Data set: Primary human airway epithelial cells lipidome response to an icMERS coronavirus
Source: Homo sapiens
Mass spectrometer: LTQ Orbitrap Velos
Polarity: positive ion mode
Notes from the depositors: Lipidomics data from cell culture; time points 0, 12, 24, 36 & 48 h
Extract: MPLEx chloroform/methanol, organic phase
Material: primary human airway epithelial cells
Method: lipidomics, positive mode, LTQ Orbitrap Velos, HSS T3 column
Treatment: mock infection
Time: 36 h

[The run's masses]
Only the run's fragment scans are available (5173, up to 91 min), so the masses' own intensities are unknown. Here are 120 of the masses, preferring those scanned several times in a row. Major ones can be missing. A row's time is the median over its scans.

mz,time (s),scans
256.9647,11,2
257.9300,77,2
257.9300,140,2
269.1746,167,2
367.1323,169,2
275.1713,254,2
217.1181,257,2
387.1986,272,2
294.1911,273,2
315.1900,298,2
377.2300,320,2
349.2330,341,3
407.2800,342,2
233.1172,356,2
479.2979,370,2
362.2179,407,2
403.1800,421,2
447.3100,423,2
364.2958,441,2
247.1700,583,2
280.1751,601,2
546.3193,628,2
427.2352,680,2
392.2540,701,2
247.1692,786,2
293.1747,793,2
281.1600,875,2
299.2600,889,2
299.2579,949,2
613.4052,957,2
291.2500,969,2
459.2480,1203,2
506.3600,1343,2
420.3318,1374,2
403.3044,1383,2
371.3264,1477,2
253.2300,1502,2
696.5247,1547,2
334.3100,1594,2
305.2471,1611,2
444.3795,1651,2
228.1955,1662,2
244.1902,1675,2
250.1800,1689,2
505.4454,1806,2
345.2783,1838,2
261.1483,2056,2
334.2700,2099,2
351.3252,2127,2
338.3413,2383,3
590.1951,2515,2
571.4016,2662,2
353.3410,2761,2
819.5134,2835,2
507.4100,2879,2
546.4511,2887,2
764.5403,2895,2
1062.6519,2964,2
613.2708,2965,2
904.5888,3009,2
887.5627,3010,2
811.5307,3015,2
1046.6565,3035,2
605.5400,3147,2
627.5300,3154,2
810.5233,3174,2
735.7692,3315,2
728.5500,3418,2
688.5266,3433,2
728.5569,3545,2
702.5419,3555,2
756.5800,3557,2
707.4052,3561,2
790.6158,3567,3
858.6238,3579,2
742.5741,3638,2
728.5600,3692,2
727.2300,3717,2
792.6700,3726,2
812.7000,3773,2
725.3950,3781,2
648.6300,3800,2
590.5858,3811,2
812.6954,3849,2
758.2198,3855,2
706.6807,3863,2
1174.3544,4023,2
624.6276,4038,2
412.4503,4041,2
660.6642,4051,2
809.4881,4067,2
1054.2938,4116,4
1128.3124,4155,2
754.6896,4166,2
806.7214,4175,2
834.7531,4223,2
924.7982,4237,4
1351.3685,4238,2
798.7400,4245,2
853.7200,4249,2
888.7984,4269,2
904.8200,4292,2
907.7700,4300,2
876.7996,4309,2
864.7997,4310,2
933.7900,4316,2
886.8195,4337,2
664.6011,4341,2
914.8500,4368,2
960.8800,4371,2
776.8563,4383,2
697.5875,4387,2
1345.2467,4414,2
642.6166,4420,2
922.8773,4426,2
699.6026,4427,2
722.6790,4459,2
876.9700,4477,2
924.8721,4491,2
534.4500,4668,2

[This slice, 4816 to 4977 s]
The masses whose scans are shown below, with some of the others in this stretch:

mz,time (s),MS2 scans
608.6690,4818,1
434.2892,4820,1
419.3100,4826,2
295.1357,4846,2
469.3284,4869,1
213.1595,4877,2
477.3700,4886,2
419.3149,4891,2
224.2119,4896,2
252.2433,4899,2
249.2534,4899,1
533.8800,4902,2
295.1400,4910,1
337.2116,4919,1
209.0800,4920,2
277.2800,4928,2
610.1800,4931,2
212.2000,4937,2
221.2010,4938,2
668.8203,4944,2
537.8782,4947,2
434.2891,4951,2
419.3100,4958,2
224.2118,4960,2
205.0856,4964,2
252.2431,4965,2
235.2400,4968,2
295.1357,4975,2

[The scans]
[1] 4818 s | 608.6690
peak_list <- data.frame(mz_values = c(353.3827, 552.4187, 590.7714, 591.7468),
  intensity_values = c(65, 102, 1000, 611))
Best ion formula, uncertain: C41H86NO+.

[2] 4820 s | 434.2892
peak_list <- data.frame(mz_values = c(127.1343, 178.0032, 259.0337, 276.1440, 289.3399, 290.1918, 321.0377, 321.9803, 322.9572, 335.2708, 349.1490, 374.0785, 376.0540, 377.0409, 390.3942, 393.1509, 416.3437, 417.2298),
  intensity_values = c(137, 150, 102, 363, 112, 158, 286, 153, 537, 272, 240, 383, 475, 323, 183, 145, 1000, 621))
Best ion formula, uncertain: C25H40NO5+. Much of the strong signal is not assigned to this ion.

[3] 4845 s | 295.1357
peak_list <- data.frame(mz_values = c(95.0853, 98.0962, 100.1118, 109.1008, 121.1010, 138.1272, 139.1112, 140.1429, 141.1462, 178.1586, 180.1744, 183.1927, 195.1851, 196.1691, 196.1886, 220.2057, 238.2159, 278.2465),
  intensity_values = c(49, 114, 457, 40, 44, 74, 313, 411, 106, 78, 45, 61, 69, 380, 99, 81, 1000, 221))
By mass alone: 100.1118 C6H14N+, 98.0962 C6H12N+.

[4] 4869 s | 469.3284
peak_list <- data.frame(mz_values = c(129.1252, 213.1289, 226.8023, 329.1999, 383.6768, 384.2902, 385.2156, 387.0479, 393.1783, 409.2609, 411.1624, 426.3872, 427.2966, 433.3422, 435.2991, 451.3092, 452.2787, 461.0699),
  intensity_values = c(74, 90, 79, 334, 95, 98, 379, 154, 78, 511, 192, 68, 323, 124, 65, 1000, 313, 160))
Best ion formula, uncertain: C28H46NaO4+. This ion alone may not settle the call.

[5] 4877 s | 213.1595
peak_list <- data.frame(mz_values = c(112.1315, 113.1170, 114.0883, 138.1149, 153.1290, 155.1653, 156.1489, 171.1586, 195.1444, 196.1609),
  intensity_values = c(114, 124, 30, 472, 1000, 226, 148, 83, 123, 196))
Best ion formula, uncertain: C11H21N2O2+. Much of the strong signal is not assigned to this ion.

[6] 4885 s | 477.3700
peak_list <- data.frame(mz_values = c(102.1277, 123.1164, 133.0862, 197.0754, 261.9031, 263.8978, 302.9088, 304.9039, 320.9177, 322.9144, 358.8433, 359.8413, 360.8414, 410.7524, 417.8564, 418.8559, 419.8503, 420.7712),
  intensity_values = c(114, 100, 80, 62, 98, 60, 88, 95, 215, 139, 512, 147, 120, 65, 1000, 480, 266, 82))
By mass alone: 133.0862 C6H13O3+, 123.1164 C9H15+, 102.1277 C6H16N+.

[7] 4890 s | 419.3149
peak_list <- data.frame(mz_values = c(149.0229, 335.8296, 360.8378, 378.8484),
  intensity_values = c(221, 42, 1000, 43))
Ion C26H43O4+, likely [M+H]+ of C26H42O4; structure open. Much of the strong signal is not assigned to this ion.

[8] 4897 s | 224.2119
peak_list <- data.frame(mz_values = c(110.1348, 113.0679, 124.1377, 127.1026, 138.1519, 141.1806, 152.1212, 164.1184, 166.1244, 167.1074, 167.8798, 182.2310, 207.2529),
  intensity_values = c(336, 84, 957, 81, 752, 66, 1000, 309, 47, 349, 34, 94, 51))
The ion is C13H26N3+. A better scan would help confirm this. Much of the strong signal is not assigned to this ion.

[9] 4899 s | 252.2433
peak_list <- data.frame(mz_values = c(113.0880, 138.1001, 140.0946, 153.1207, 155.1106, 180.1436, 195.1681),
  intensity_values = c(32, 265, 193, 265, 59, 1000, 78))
The ion is C15H30N3+. A better scan would help confirm this. Much of the strong signal is not assigned to this ion.

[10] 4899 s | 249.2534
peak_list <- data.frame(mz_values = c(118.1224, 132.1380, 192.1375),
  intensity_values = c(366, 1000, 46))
By mass alone: 132.1380 C7H18NO+, 118.1224 C6H16NO+.

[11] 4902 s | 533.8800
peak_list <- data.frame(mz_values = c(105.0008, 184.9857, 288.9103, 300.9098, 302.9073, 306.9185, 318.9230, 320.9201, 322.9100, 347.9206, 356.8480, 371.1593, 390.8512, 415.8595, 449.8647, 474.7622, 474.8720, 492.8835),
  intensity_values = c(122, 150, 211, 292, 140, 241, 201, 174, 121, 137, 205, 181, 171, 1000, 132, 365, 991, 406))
Likely inorganic or metal-containing ion.

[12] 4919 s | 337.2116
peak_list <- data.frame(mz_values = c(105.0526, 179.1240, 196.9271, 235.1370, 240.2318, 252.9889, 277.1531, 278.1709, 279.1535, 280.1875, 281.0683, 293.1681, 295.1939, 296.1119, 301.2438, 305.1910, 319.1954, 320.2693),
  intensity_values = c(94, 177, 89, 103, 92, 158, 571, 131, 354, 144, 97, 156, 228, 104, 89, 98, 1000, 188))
Best ion formula, uncertain: C18H29N2O4+. Much of the strong signal is not assigned to this ion.

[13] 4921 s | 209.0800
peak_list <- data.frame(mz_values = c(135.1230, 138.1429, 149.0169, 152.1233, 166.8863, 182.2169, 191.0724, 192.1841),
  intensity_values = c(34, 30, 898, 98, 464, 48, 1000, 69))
Best ion formula, uncertain: C11H13O4+. A better scan would help confirm this. Much of the strong signal is not assigned to this ion.

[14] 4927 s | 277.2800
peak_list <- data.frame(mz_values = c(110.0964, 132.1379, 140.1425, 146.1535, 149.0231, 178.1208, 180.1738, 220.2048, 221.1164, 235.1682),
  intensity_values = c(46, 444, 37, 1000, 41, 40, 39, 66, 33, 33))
Unknown.

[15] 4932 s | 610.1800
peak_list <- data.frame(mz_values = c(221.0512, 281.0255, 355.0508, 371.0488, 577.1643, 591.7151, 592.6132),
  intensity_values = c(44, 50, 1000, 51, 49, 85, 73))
Likely siloxane background ion. A better scan would help confirm this.

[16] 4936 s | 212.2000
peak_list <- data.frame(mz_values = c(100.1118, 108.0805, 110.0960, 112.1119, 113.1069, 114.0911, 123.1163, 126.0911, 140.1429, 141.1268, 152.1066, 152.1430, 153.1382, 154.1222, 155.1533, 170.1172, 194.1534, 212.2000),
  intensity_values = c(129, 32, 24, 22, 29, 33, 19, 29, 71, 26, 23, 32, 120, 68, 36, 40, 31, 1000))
Best ion formula, uncertain: C13H26NO+.
Assigned peaks: 212.2000 C13H26NO+ precursor; 154.1222 C9H16NO+; 152.1430 C10H18N+; 141.1268 C9H17O+; 140.1429 C9H18N+; 126.0911 C7H12NO+; 123.1163 C9H15+; 114.0911 C6H12NO+; 112.1119 C7H14N+; 110.0960 C7H12N+; 108.0805 C7H10N+; 100.1118 C6H14N+

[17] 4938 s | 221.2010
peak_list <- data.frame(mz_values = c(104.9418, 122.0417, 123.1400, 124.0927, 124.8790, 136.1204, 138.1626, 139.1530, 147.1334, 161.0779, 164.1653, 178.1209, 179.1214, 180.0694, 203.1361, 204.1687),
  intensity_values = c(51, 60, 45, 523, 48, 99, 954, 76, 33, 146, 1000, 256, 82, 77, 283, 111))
Best ion formula, uncertain: C14H25N2+. This ion alone may not settle the call. Much of the strong signal is not assigned to this ion.

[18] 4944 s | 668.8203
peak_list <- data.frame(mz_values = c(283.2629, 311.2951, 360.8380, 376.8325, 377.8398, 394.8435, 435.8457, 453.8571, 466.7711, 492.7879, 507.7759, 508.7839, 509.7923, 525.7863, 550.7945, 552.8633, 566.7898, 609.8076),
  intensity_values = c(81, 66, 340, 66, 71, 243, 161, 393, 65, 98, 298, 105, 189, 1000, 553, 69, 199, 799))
Likely inorganic or metal-containing ion.

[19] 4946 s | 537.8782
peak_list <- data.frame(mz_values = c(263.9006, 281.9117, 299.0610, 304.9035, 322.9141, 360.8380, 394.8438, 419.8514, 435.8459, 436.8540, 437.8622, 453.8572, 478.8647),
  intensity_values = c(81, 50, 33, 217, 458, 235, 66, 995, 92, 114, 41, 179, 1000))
Likely inorganic or metal-containing ion.

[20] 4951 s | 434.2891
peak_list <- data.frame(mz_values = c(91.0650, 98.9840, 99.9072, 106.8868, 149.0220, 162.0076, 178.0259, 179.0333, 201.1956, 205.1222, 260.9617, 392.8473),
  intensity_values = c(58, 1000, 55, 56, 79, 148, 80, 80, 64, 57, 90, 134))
Best ion formula, uncertain: C25H40NO5+. A better scan would help confirm this. Much of the strong signal is not assigned to this ion.

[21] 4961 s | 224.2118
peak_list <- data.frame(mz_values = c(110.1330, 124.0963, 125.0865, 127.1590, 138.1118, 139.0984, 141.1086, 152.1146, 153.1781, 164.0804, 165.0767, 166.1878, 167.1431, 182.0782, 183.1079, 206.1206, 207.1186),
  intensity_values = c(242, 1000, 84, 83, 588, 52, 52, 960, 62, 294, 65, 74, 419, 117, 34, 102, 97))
The ion is C13H26N3+. A better scan would help confirm this. Much of the strong signal is not assigned to this ion.

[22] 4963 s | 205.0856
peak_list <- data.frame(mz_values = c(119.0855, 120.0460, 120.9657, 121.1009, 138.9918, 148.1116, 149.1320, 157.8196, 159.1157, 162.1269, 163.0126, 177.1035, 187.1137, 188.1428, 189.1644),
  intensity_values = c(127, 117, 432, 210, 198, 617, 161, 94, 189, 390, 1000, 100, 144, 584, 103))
Precursor loses C3H2O3 to 119.0855. By mass alone: 119.0855 C9H11+.

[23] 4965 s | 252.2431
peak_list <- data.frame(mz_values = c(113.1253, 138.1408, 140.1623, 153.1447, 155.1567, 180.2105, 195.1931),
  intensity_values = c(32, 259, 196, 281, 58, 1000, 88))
The ion is C15H30N3+. A better scan would help confirm this. Much of the strong signal is not assigned to this ion.

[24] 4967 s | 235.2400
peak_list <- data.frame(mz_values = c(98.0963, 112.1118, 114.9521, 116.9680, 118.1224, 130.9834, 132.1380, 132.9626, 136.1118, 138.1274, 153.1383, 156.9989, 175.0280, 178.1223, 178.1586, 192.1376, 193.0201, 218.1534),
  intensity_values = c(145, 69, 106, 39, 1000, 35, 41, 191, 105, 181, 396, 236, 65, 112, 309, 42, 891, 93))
Possibly a dimer of the ion at 118.1224.

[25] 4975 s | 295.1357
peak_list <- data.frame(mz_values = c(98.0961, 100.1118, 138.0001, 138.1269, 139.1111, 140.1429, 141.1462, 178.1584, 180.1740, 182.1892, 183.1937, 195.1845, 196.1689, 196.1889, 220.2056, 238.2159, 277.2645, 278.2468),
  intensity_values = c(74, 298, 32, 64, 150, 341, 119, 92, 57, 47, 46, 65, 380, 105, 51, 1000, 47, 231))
By mass alone: 100.1118 C6H14N+, 98.0961 C6H12N+.

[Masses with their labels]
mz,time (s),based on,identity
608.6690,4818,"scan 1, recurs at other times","tentatively C41H86NO+ (perhaps background, or a peak's tail)"
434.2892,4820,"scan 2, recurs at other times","tentatively C25H40NO5+ (the spectrum may be mixed) (perhaps background, or a peak's tail)"
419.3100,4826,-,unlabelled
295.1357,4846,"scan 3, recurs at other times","unlabelled (perhaps background, or a peak's tail)"
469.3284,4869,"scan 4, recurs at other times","tentatively C28H46NaO4+ (perhaps background, or a peak's tail)"
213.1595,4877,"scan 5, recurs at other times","tentatively C11H21N2O2+ (the spectrum may be mixed) (perhaps background, or a peak's tail)"
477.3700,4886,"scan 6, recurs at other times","unlabelled (perhaps background, or a peak's tail)"
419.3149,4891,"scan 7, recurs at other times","probably C26H42O4 [M+H]+ (the spectrum may be mixed) (perhaps background, or a peak's tail)"
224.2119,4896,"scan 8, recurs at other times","probably C13H26N3+ (the spectrum may be mixed) (perhaps background, or a peak's tail)"
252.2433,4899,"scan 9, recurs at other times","probably C15H30N3+ (the spectrum may be mixed) (perhaps background, or a peak's tail)"
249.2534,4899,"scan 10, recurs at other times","unlabelled (perhaps background, or a peak's tail)"
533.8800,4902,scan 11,probably an inorganic or metal-containing ion
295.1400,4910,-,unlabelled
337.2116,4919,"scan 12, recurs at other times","tentatively C18H29N2O4+ (the spectrum may be mixed) (perhaps background, or a peak's tail)"
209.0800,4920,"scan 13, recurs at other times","tentatively C11H13O4+ (the spectrum may be mixed) (perhaps background, or a peak's tail)"
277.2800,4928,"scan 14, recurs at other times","unlabelled (perhaps background, or a peak's tail)"
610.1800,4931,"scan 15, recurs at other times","probably a siloxane background ion (perhaps background, or a peak's tail)"
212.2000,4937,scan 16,tentatively C13H26NO+
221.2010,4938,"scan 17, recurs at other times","tentatively C14H25N2+ (the spectrum may be mixed) (perhaps background, or a peak's tail)"
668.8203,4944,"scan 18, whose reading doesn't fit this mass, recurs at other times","unlabelled (perhaps background, or a peak's tail)"
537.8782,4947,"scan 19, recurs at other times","probably an inorganic or metal-containing ion (perhaps background, or a peak's tail)"
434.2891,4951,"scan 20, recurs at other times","tentatively C25H40NO5+ (the spectrum may be mixed) (perhaps background, or a peak's tail)"
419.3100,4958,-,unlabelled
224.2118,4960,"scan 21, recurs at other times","probably C13H26N3+ (the spectrum may be mixed) (perhaps background, or a peak's tail)"
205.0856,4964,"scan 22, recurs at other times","unlabelled (perhaps background, or a peak's tail)"
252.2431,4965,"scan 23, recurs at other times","probably C15H30N3+ (the spectrum may be mixed) (perhaps background, or a peak's tail)"
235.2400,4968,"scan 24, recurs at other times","unlabelled (perhaps background, or a peak's tail)"
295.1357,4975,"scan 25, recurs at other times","unlabelled (perhaps background, or a peak's tail)"